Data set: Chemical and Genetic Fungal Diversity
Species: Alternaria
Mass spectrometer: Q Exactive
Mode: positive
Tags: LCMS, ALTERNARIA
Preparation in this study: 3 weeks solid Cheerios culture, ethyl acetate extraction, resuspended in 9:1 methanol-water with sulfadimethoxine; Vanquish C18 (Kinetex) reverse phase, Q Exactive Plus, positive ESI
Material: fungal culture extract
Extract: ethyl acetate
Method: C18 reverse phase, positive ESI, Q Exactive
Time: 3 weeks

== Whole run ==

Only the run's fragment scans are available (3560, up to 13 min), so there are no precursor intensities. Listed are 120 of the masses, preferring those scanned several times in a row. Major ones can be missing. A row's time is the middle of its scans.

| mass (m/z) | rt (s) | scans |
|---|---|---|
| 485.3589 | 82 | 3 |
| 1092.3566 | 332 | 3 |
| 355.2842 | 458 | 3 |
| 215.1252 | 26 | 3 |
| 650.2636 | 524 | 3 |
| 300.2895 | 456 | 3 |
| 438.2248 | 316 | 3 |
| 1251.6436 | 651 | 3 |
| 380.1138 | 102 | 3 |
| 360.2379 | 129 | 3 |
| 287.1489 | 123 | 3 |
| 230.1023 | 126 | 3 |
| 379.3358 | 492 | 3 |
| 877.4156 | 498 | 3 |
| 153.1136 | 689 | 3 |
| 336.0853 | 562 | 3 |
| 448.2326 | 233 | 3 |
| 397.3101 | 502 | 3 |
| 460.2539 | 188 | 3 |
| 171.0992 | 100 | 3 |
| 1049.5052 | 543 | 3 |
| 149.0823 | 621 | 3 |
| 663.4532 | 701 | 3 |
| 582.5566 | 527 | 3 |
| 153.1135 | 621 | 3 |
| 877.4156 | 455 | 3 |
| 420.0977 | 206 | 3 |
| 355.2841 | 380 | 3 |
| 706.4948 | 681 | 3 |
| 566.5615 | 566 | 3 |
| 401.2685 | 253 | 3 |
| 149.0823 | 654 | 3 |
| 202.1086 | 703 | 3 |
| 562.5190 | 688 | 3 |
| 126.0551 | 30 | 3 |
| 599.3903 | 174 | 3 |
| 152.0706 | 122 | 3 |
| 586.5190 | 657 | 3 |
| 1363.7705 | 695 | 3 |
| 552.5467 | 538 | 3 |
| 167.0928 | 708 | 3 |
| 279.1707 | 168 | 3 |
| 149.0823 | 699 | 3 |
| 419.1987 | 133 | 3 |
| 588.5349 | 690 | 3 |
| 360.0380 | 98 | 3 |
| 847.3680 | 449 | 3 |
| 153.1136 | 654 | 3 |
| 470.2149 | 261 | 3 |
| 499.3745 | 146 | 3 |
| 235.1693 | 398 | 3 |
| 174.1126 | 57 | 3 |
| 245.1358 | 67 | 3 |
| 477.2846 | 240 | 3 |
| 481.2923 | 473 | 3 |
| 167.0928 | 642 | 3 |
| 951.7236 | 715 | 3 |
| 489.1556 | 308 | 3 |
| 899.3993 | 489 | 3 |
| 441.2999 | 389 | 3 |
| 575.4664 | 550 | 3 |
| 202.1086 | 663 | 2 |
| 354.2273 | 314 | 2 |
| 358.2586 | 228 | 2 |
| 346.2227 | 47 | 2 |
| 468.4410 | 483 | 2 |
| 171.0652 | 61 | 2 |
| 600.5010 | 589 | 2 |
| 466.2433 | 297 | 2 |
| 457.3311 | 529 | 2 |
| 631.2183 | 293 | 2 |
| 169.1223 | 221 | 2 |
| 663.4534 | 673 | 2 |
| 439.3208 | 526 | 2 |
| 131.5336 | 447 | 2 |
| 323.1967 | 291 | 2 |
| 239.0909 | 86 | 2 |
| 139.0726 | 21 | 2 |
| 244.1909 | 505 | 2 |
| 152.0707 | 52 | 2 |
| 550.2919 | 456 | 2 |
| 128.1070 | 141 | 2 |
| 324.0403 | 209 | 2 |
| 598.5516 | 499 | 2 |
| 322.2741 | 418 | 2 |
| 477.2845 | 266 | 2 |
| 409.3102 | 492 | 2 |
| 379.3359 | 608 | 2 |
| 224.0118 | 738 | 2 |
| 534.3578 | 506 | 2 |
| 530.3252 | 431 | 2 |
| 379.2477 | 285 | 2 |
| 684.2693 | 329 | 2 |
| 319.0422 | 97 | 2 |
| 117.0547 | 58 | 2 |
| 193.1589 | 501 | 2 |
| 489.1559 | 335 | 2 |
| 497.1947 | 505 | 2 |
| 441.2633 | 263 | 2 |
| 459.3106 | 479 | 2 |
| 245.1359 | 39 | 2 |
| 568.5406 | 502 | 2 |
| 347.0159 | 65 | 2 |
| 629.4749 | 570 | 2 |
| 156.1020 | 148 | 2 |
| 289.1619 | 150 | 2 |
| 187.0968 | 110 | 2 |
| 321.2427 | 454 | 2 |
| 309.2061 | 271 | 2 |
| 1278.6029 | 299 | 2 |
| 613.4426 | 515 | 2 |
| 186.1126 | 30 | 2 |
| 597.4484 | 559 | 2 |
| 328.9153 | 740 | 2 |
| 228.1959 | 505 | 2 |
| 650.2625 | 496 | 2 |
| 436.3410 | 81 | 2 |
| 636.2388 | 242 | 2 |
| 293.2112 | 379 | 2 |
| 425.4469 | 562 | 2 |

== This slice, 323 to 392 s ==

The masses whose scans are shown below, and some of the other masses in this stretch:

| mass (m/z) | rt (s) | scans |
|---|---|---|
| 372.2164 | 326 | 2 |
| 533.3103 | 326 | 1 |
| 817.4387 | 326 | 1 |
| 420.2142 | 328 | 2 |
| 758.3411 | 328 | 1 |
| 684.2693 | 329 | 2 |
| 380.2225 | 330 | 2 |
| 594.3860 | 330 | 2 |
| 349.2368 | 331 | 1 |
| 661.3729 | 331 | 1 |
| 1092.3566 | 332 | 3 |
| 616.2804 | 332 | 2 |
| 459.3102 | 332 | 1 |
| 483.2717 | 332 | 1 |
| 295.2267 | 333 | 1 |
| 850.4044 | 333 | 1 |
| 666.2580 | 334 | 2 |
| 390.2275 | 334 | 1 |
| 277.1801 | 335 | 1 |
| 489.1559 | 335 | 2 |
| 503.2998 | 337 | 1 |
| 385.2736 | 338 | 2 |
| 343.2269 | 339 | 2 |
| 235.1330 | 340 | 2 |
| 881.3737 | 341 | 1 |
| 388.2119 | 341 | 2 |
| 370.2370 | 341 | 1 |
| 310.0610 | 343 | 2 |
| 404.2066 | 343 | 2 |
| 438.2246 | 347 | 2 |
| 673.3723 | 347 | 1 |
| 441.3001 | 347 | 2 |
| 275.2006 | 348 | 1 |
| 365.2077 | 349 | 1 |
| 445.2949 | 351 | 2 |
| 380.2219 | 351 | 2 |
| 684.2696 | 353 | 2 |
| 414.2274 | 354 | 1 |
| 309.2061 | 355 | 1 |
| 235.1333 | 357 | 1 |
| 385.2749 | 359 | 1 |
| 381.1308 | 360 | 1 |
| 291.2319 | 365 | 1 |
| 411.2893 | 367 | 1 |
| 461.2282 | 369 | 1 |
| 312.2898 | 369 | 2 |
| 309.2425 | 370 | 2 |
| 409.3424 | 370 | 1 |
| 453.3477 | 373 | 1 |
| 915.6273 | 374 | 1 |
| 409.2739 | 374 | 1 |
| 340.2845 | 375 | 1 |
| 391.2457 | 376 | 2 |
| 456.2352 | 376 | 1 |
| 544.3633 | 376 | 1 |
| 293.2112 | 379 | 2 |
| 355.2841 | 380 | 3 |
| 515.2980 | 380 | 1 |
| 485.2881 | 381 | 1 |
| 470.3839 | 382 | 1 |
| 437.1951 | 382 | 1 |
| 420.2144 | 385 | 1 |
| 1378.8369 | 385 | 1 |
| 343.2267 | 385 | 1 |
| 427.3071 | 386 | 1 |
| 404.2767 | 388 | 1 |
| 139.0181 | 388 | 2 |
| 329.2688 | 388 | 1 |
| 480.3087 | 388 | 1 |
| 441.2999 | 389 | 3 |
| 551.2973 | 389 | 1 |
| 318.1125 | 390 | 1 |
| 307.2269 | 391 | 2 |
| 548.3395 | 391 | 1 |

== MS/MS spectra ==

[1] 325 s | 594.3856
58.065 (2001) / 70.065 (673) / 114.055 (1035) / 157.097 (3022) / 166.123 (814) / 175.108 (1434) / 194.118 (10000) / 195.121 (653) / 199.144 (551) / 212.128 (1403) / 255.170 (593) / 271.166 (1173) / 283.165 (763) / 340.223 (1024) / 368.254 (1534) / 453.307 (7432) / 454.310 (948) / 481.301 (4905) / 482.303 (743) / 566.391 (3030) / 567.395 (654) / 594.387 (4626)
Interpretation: Likely formula C30H51N5O7 ([M+H]+, ion C30H52N5O7+). Estimated probability 1.00.
Possible structures for C30H51N5O7 [M+H]+ (probability):
Destruxin B, CCC(C)C1N=C(O)C2CCCN2C(=O)C(CC(C)C)OC(=O)CCN=C(O)C(C)N(C)C(=O)C(C(C)C)N(C)C1=O (0.11)
Bursaphelocide-B, CCC(C)C1N=C(O)C2CCCN2C(=O)C(C(C)CC)OC(=O)CCN=C(O)C(C)N(C)C(=O)C(C(C)C)N(C)C1=O (0.04)
none of these (0.85)
Peak assignments:
58.065 C3H8N+
70.065 C4H8N+
114.055 C5H8NO2+
157.097 C7H13N2O2+
166.123 C10H16NO+
175.108 C7H15N2O3+
194.118 C11H16NO2+
199.144 C10H19N2O2+
212.128 C11H18NO3+
255.170 C13H23N2O3+
271.166 C13H23N2O4+
283.165 C14H23N2O4+
340.223 C17H30N3O4+
368.254 C19H34N3O4+
453.307 C23H41N4O5+
481.301 C24H41N4O6+
566.391 C29H52N5O6+ (loss of CO)
594.387 C30H52N5O7+ precursor

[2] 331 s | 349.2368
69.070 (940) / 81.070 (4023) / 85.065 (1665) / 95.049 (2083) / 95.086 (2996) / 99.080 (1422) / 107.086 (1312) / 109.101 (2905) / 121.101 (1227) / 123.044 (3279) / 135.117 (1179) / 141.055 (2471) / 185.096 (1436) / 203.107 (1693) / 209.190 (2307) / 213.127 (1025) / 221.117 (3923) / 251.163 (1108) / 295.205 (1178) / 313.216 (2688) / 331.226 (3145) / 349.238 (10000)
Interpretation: The ion is C21H33O4+. Estimated probability 1.00.
Peak assignments:
69.070 C5H9+
81.070 C6H9+
85.065 C5H9O+
95.049 C6H7O+
95.086 C7H11+
99.080 C6H11O+
107.086 C8H11+
109.101 C8H13+
123.044 C7H7O2+
135.117 C10H15+
141.055 C7H9O3+
185.096 C13H13O+
203.107 C13H15O2+
209.190 C14H25O+
221.117 C13H17O3+
295.205 C21H27O+ (loss of 3 H2O)
313.216 C21H29O2+ (loss of 2 H2O)
331.226 C21H31O3+ (loss of H2O)
349.238 C21H33O4+ precursor

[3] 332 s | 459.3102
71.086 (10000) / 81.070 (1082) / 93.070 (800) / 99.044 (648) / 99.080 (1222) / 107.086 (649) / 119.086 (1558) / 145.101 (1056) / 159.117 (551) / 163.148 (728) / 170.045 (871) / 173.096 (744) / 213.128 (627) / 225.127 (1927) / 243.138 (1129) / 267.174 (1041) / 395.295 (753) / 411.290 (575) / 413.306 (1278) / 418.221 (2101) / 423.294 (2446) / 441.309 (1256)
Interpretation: The ion is C28H43O5+. Estimated probability 0.99.
Peak assignments:
71.086 C5H11+
81.070 C6H9+
93.070 C7H9+
99.044 C5H7O2+
99.080 C6H11O+
107.086 C8H11+
119.086 C9H11+
145.101 C11H13+
159.117 C12H15+
163.148 C12H19+
173.096 C12H13O+
213.128 C15H17O+
225.127 C16H17O+
243.138 C16H19O2+
267.174 C19H23O+
395.295 C27H39O2+ (loss of CH2O2 + H2O)
411.290 C27H39O3+ (loss of CH4O2)
413.306 C27H41O3+ (loss of CH2O2)

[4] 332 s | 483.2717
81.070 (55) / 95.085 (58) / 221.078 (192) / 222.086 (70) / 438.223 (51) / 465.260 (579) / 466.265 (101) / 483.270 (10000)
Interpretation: Likely formula C27H40O6 ([M+Na]+, ion C27H40NaO6+). Estimated probability 0.92.
Possible structures for C27H40O6 [M+Na]+ (probability):
Lucidenic acid N, CC(CCC(=O)O)C1CC(=O)C2(C)C3=C(C(=O)CC12C)C1(C)CCC(O)C(C)(C)C1CC3O (0.12)
none of these (0.88)
Peak assignments:
81.070 C6H9+
95.085 C7H11+
221.078 C10H14NaO4+
465.260 C27H38NaO5+ (loss of H2O)
483.270 C27H40NaO6+ precursor

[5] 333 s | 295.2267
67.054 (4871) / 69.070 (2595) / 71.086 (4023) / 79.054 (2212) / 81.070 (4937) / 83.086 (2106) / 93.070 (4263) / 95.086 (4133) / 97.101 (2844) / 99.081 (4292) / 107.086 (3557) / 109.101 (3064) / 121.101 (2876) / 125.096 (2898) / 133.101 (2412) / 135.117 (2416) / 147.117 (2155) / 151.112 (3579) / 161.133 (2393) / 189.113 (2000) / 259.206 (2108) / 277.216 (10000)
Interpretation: The ion is C18H31O3+. Estimated probability 1.00.
Peak assignments:
67.054 C5H7+
69.070 C5H9+
71.086 C5H11+
79.054 C6H7+
81.070 C6H9+
83.086 C6H11+
93.070 C7H9+
95.086 C7H11+
97.101 C7H13+
99.081 C6H11O+
107.086 C8H11+
109.101 C8H13+
125.096 C8H13O+
133.101 C10H13+
135.117 C10H15+
147.117 C11H15+
151.112 C10H15O+
161.133 C12H17+
259.206 C18H27O+ (loss of 2 H2O)
277.216 C18H29O2+ (loss of H2O)

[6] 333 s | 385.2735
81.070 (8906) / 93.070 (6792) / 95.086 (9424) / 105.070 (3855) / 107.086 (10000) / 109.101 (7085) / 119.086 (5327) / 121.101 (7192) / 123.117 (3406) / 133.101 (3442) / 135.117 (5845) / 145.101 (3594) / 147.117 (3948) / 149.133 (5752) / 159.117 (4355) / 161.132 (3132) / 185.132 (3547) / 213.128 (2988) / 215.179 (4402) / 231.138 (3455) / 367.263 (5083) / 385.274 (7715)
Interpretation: The ion is C25H37O3+. Estimated probability 1.00. Likely class: Prenol lipids.
Peak assignments:
81.070 C6H9+
93.070 C7H9+
95.086 C7H11+
105.070 C8H9+
107.086 C8H11+
109.101 C8H13+
119.086 C9H11+
123.117 C9H15+
133.101 C10H13+
135.117 C10H15+
145.101 C11H13+
147.117 C11H15+
149.133 C11H17+
159.117 C12H15+
161.132 C12H17+
185.132 C14H17+
213.128 C15H17O+
215.179 C16H23+
231.138 C15H19O2+
367.263 C25H35O2+ (loss of H2O)
385.274 C25H37O3+ precursor

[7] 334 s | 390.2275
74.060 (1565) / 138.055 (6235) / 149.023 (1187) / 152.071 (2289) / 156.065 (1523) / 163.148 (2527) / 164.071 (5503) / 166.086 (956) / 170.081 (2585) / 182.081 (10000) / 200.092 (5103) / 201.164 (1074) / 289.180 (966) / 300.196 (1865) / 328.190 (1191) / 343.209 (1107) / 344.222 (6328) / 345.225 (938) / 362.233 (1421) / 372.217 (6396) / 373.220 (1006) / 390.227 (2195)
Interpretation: The ion is C22H32NO5+. Estimated probability 1.00.
Peak assignments:
74.060 C3H8NO+
138.055 C7H8NO2+
149.023 C8H5O3+
152.071 C8H10NO2+
156.065 C7H10NO3+
163.148 C12H19+
164.071 C9H10NO2+
166.086 C9H12NO2+
170.081 C8H12NO3+
182.081 C9H12NO3+
200.092 C9H14NO4+
201.164 C15H21+
289.180 C18H25O3+
300.196 C19H26NO2+ (loss of C3H6O3)
328.190 C20H26NO3+ (loss of C2H6O2)
344.222 C21H30NO3+ (loss of CH2O2)
362.233 C21H32NO4+ (loss of CO)
372.217 C22H30NO4+ (loss of H2O)
390.227 C22H32NO5+ precursor

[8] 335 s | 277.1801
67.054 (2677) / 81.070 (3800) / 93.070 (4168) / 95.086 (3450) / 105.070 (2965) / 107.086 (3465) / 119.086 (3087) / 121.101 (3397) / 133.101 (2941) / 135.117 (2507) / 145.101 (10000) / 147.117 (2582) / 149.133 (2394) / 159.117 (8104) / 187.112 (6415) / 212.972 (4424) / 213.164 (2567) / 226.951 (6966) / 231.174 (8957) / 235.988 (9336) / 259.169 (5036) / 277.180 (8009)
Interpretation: The ion is C17H25O3+. Estimated probability 0.99.
Peak assignments:
67.054 C5H7+
81.070 C6H9+
93.070 C7H9+
95.086 C7H11+
105.070 C8H9+
107.086 C8H11+
119.086 C9H11+
133.101 C10H13+
135.117 C10H15+
145.101 C11H13+
147.117 C11H15+
149.133 C11H17+
159.117 C12H15+
187.112 C13H15O+ (loss of C4H10O2)
213.164 C16H21+ (loss of CH2O2 + H2O)
231.174 C16H23O+ (loss of CH2O2)
259.169 C17H23O2+ (loss of H2O)
277.180 C17H25O3+ precursor

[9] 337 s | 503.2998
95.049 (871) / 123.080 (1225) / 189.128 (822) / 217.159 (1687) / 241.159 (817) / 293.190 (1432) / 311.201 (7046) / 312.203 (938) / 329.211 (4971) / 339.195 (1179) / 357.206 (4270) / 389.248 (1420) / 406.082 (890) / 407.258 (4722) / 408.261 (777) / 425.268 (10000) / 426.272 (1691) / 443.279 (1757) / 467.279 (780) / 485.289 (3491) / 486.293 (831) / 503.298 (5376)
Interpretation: The ion is C29H43O7+. Estimated probability 0.99.
Peak assignments:
95.049 C6H7O+
123.080 C8H11O+
189.128 C13H17O+
217.159 C15H21O+
241.159 C17H21O+
293.190 C21H25O+
311.201 C21H27O2+
329.211 C21H29O3+
339.195 C22H27O3+
357.206 C22H29O4+
389.248 C27H33O2+
407.258 C27H35O3+
425.268 C27H37O4+ (loss of C2H6O3)
443.279 C27H39O5+ (loss of C2H4O2)
467.279 C29H39O5+ (loss of 2 H2O)
485.289 C29H41O6+ (loss of H2O)
503.298 C29H43O7+ precursor

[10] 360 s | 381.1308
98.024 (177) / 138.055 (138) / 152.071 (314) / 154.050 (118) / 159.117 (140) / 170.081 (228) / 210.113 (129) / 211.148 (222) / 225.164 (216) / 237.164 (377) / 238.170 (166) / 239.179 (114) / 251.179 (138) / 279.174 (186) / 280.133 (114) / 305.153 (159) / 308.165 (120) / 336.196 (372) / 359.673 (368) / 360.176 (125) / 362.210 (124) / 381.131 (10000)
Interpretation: By mass alone: 170.081 C8H12NO3+, 159.117 C12H15+, 154.050 C7H8NO3+, 152.071 C8H10NO2+, 138.055 C7H8NO2+, 98.024 C4H4NO2+. No formula scored well. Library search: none.

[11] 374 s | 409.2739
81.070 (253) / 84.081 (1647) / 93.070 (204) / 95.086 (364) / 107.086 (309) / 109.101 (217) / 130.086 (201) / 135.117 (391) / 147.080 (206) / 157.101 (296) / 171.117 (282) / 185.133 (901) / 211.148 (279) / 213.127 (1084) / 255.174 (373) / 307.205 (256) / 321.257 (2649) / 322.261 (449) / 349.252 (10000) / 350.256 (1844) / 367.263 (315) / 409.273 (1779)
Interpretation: Precursor loses C2H4O2 to 349.252. By mass alone: 84.081 C5H10N+. No formula scored well. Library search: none.

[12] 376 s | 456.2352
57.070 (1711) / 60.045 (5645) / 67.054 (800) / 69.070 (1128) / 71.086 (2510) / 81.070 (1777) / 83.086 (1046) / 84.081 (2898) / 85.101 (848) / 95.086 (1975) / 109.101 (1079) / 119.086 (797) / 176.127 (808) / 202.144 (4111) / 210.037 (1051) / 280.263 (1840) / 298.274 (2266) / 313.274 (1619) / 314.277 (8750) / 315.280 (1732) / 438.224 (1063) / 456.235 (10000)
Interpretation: Likely formula C24H35NO6 ([M+Na]+, ion C24H35NNaO6+). This scan alone may not settle the call. Estimated probability 0.87.
Peak assignments:
57.070 C4H9+
60.045 C2H6NO+
67.054 C5H7+
69.070 C5H9+
71.086 C5H11+
81.070 C6H9+
83.086 C6H11+
84.081 C5H10N+
85.101 C6H13+
95.086 C7H11+
109.101 C8H13+
119.086 C9H11+
202.144 C10H20NO3+
210.037 C7H9NNaO5+
438.224 C24H33NNaO5+ (loss of H2O)
456.235 C24H35NNaO6+ precursor

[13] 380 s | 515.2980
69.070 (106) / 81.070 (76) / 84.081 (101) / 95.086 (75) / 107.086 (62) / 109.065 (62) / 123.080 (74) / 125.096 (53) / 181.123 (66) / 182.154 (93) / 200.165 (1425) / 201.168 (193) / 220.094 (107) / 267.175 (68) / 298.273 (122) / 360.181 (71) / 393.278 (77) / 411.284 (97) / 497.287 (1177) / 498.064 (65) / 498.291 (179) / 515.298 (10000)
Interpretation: Ion formula probably C28H44NaO7+. This ion alone may not settle the call.

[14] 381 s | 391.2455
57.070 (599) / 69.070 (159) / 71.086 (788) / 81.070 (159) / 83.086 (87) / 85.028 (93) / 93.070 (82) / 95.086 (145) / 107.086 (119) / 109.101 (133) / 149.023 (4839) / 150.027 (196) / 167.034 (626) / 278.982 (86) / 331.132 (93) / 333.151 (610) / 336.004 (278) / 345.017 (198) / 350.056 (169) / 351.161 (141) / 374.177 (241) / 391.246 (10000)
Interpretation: Likely formula C21H36O5 ([M+Na]+, ion C21H36NaO5+). This scan alone may not settle the call. Estimated probability 0.89.
Peak assignments:
57.070 C4H9+
71.086 C5H11+
149.023 C8H5O3+
167.034 C8H7O4+
391.246 C21H36NaO5+ precursor

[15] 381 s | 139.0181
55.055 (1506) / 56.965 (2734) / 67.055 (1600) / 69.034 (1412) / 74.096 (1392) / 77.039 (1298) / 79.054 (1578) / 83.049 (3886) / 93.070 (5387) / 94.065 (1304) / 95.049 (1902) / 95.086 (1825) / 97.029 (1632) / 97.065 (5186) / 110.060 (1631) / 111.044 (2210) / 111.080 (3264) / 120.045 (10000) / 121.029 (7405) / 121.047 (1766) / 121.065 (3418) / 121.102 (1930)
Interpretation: Probably not a sample metabolite as such: calcium adduct ion, CaC4H7N2O+. This scan alone may not settle the call. Estimated probability 0.77.

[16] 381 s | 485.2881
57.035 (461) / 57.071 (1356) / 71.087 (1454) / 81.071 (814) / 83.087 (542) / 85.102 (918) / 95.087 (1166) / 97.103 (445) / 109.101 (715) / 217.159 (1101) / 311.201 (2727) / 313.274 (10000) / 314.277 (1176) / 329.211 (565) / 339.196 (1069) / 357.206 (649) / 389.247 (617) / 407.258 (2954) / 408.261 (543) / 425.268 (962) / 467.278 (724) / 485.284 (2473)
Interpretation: Ion formula probably C22H46O9P+. This scan alone may not settle the call.

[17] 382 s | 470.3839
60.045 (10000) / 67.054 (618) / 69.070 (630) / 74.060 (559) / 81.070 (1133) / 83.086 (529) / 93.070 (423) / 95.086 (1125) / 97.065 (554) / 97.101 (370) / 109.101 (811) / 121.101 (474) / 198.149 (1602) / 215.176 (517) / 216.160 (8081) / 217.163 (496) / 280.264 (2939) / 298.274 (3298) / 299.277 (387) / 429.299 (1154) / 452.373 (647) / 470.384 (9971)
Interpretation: A weak lead: Cer 27:2;O4, C27H51NO5, [M+H]+. Estimated probability 0.59.
Peak assignments:
60.045 C2H6NO+
67.054 C5H7+
69.070 C5H9+
74.060 C3H8NO+
81.070 C6H9+
83.086 C6H11+
93.070 C7H9+
95.086 C7H11+
97.065 C6H9O+
109.101 C8H13+
198.149 C11H20NO2+
216.160 C11H22NO3+
280.264 C18H34NO+
298.274 C18H36NO2+
452.373 C27H50NO4+ (loss of H2O)
470.384 C27H52NO5+ precursor

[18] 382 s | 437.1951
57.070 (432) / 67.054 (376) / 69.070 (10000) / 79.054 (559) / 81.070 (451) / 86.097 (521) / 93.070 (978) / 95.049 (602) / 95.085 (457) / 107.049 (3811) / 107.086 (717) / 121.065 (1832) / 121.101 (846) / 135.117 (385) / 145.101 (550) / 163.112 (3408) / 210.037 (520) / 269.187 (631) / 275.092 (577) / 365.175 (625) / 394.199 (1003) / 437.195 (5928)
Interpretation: Ion formula probably C26H29O6+. Estimated probability 0.56.
Peak assignments:
57.070 C4H9+
69.070 C5H9+
79.054 C6H7+
81.070 C6H9+
93.070 C7H9+
95.049 C6H7O+
95.085 C7H11+
107.049 C7H7O+
107.086 C8H11+
121.065 C8H9O+
145.101 C11H13+
163.112 C11H15O+
275.092 C15H15O5+
365.175 C23H25O4+ (loss of C3H4O2)
437.195 C26H29O6+ precursor

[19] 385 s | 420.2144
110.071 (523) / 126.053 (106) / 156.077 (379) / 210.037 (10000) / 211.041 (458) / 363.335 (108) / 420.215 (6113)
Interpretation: Ion formula probably C24H31NNaO4+. This ion alone may not settle the call. Some main peaks are unassigned, so the spectrum may be mixed.

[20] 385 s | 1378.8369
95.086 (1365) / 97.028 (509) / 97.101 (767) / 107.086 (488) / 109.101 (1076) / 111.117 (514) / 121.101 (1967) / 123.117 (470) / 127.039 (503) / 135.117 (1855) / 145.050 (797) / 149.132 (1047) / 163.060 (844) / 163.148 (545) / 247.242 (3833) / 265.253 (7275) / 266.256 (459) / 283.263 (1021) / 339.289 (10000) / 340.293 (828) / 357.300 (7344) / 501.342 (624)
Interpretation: By mass alone: 163.148 C12H19+, 163.060 C6H11O5+, 149.132 C11H17+, 145.050 C6H9O4+, 135.117 C10H15+, 127.039 C6H7O3+, 111.117 C8H15+, 109.101 C8H13+, 97.101 C7H13+, 97.028 C5H5O2+, 95.086 C7H11+. No formula scored well. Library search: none.

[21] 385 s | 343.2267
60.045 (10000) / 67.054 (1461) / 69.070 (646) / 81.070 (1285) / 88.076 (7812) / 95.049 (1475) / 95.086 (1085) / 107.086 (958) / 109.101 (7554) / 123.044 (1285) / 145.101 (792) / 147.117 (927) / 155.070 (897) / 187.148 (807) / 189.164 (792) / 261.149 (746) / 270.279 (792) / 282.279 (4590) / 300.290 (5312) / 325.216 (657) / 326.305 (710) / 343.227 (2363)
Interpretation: The ion is C22H31O3+. Some main peaks are unassigned, so the spectrum may be mixed.

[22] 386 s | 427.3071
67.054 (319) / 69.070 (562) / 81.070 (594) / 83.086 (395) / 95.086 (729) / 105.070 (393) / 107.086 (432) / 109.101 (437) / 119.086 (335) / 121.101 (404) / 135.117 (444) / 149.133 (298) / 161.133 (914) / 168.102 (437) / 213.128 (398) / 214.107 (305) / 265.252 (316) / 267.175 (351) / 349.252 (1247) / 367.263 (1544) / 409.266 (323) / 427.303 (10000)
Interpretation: By mass alone: 168.102 C9H14NO2+, 161.133 C12H17+, 149.133 C11H17+, 135.117 C10H15+, 119.086 C9H11+, 109.101 C8H13+, 107.086 C8H11+, 105.070 C8H9+, 95.086 C7H11+, 83.086 C6H11+, 81.070 C6H9+, 69.070 C5H9+, 67.054 C5H7+. Formula candidates: C25H39N4O2+, score 0.28. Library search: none.

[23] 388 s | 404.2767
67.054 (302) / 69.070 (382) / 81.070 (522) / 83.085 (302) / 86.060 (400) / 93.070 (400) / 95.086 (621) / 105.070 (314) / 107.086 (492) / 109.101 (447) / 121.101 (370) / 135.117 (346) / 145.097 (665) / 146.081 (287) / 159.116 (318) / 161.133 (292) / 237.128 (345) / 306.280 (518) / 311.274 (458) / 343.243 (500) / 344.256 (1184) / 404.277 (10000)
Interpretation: Ion formula probably C22H39NNaO4+. This ion alone may not settle the call. Estimated probability 0.73.
Peak assignments:
67.054 C5H7+
69.070 C5H9+
81.070 C6H9+
83.085 C6H11+
86.060 C4H8NO+
93.070 C7H9+
95.086 C7H11+
105.070 C8H9+
107.086 C8H11+
109.101 C8H13+
135.117 C10H15+
146.081 C6H12NO3+
159.116 C12H15+
161.133 C12H17+
306.280 C20H36NO+ (loss of C2H3NaO3)
344.256 C20H35NNaO2+ (loss of C2H4O2)
404.277 C22H39NNaO4+ precursor

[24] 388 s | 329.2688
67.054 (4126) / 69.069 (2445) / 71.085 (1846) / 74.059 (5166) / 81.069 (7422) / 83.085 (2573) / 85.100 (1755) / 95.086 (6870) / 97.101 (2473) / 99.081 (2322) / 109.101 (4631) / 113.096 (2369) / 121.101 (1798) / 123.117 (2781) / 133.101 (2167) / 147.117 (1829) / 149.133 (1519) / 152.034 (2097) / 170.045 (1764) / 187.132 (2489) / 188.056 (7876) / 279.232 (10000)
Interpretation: Likely formula C19H36O4 ([M+H]+, ion C19H37O4+). Estimated probability 0.79.
Peak assignments:
67.054 C5H7+
69.069 C5H9+
71.085 C5H11+
81.069 C6H9+
83.085 C6H11+
85.100 C6H13+
95.086 C7H11+
97.101 C7H13+
99.081 C6H11O+
109.101 C8H13+
113.096 C7H13O+
123.117 C9H15+
133.101 C10H13+
147.117 C11H15+
149.133 C11H17+
187.132 C10H19O3+
279.232 C18H31O2+

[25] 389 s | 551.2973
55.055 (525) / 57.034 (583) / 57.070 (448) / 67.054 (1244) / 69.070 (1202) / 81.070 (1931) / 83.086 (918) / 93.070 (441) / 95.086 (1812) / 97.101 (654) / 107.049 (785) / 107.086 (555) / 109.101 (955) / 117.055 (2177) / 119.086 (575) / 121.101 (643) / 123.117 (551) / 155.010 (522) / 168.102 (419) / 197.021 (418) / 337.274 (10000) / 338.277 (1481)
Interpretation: Ion formula probably C26H48O10P+.
Peak assignments:
55.055 C4H7+
57.034 C3H5O+
57.070 C4H9+
67.054 C5H7+
69.070 C5H9+
81.070 C6H9+
83.086 C6H11+
93.070 C7H9+
95.086 C7H11+
97.101 C7H13+
107.049 C7H7O+
107.086 C8H11+
109.101 C8H13+
117.055 C5H9O3+
119.086 C9H11+
123.117 C9H15+
155.010 C3H8O5P+
197.021 C5H10O6P+
337.274 C21H37O3+

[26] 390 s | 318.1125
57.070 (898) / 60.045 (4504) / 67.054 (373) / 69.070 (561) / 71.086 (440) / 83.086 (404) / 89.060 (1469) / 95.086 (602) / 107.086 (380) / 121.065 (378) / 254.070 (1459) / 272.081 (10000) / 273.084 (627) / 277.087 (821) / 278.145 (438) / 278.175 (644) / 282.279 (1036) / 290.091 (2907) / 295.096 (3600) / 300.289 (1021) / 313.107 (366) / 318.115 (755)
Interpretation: By mass alone: 95.086 C7H11+, 89.060 C4H9O2+, 69.070 C5H9+, 60.045 C2H6NO+, 57.070 C4H9+. No formula scored well. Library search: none.

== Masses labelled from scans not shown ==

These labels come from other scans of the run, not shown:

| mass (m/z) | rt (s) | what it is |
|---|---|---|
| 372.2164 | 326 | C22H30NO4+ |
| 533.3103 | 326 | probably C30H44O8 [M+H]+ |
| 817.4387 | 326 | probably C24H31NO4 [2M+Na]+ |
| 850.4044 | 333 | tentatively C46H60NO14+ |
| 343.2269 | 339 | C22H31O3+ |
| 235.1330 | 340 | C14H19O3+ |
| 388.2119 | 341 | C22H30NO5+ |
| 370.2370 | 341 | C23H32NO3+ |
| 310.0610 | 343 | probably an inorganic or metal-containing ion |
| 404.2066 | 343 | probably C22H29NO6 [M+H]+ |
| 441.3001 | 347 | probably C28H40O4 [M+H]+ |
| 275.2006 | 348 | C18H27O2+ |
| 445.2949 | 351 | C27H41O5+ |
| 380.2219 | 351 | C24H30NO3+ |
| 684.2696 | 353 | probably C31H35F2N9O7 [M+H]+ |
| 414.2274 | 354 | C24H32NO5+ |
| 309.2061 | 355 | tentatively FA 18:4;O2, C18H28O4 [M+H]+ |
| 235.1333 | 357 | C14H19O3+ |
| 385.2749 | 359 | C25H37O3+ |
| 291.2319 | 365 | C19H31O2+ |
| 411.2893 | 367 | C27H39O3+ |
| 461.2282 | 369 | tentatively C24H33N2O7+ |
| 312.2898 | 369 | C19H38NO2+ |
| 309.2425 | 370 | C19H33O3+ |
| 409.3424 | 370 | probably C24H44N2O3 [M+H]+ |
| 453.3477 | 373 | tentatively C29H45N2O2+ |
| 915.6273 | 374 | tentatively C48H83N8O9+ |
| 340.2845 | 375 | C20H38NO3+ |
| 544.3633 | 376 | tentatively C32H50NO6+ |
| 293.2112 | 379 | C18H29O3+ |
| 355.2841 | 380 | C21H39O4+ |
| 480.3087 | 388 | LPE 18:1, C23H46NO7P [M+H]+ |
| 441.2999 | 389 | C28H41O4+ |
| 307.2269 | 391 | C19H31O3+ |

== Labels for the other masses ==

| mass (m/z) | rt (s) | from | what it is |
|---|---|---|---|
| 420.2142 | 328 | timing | probably [M+Na]+ of the molecule that gives 817.4387 (C24H31NO4) |
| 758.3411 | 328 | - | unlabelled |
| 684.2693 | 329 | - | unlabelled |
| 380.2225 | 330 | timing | probably [M+H-H2O]+ of the molecule that gives 817.4387 (C24H31NO4) |
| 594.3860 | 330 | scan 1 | probably C30H51N5O7 [M+H]+ |
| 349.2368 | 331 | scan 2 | C21H33O4+ |
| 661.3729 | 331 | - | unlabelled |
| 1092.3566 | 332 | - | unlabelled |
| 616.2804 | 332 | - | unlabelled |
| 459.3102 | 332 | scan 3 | C28H43O5+ |
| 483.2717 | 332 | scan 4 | probably C27H40O6 [M+Na]+ |
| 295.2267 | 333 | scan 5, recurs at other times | C18H31O3+ (perhaps background, or a peak's tail) |
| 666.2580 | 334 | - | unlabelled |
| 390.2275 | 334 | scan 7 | C22H32NO5+ |
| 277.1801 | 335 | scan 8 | C17H25O3+ |
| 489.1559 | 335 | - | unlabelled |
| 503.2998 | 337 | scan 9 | C29H43O7+ |
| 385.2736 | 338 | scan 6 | C25H37O3+ |
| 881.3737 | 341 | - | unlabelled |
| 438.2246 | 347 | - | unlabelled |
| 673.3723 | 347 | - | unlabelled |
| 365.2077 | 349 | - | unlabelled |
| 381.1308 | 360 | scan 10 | unlabelled |
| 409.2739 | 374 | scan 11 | unlabelled |
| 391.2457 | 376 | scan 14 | probably C21H36O5 [M+Na]+ |
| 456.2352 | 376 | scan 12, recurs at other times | probably C24H35NO6 [M+Na]+ (perhaps background, or a peak's tail) |
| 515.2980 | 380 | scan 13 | tentatively C28H44NaO7+ |
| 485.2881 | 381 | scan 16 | tentatively C22H46O9P+ |
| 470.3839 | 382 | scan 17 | tentatively Cer 27:2;O4, C27H51NO5 [M+H]+ |
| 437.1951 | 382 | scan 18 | tentatively C26H29O6+ |
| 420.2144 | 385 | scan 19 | tentatively C24H31NNaO4+ (the spectrum may be mixed) |
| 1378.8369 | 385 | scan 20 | unlabelled |
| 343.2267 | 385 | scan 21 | probably C22H31O3+ (the spectrum may be mixed) |
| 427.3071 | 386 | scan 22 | unlabelled |
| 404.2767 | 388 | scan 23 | tentatively C22H39NNaO4+ |
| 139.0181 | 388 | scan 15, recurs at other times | probably a calcium adduct ion (perhaps background, or a peak's tail) |
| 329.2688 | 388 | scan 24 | probably C19H36O4 [M+H]+ |
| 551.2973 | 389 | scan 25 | tentatively C26H48O10P+ |
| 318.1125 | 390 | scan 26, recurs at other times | unlabelled (perhaps background, or a peak's tail) |
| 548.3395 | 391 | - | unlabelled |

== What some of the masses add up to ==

- At 326 s, 3 masses probably come from one molecule, C24H31NO4: 817.4387 [2M+Na]+, 420.2142 [M+Na]+ and 380.2225 [M+H-H2O]+.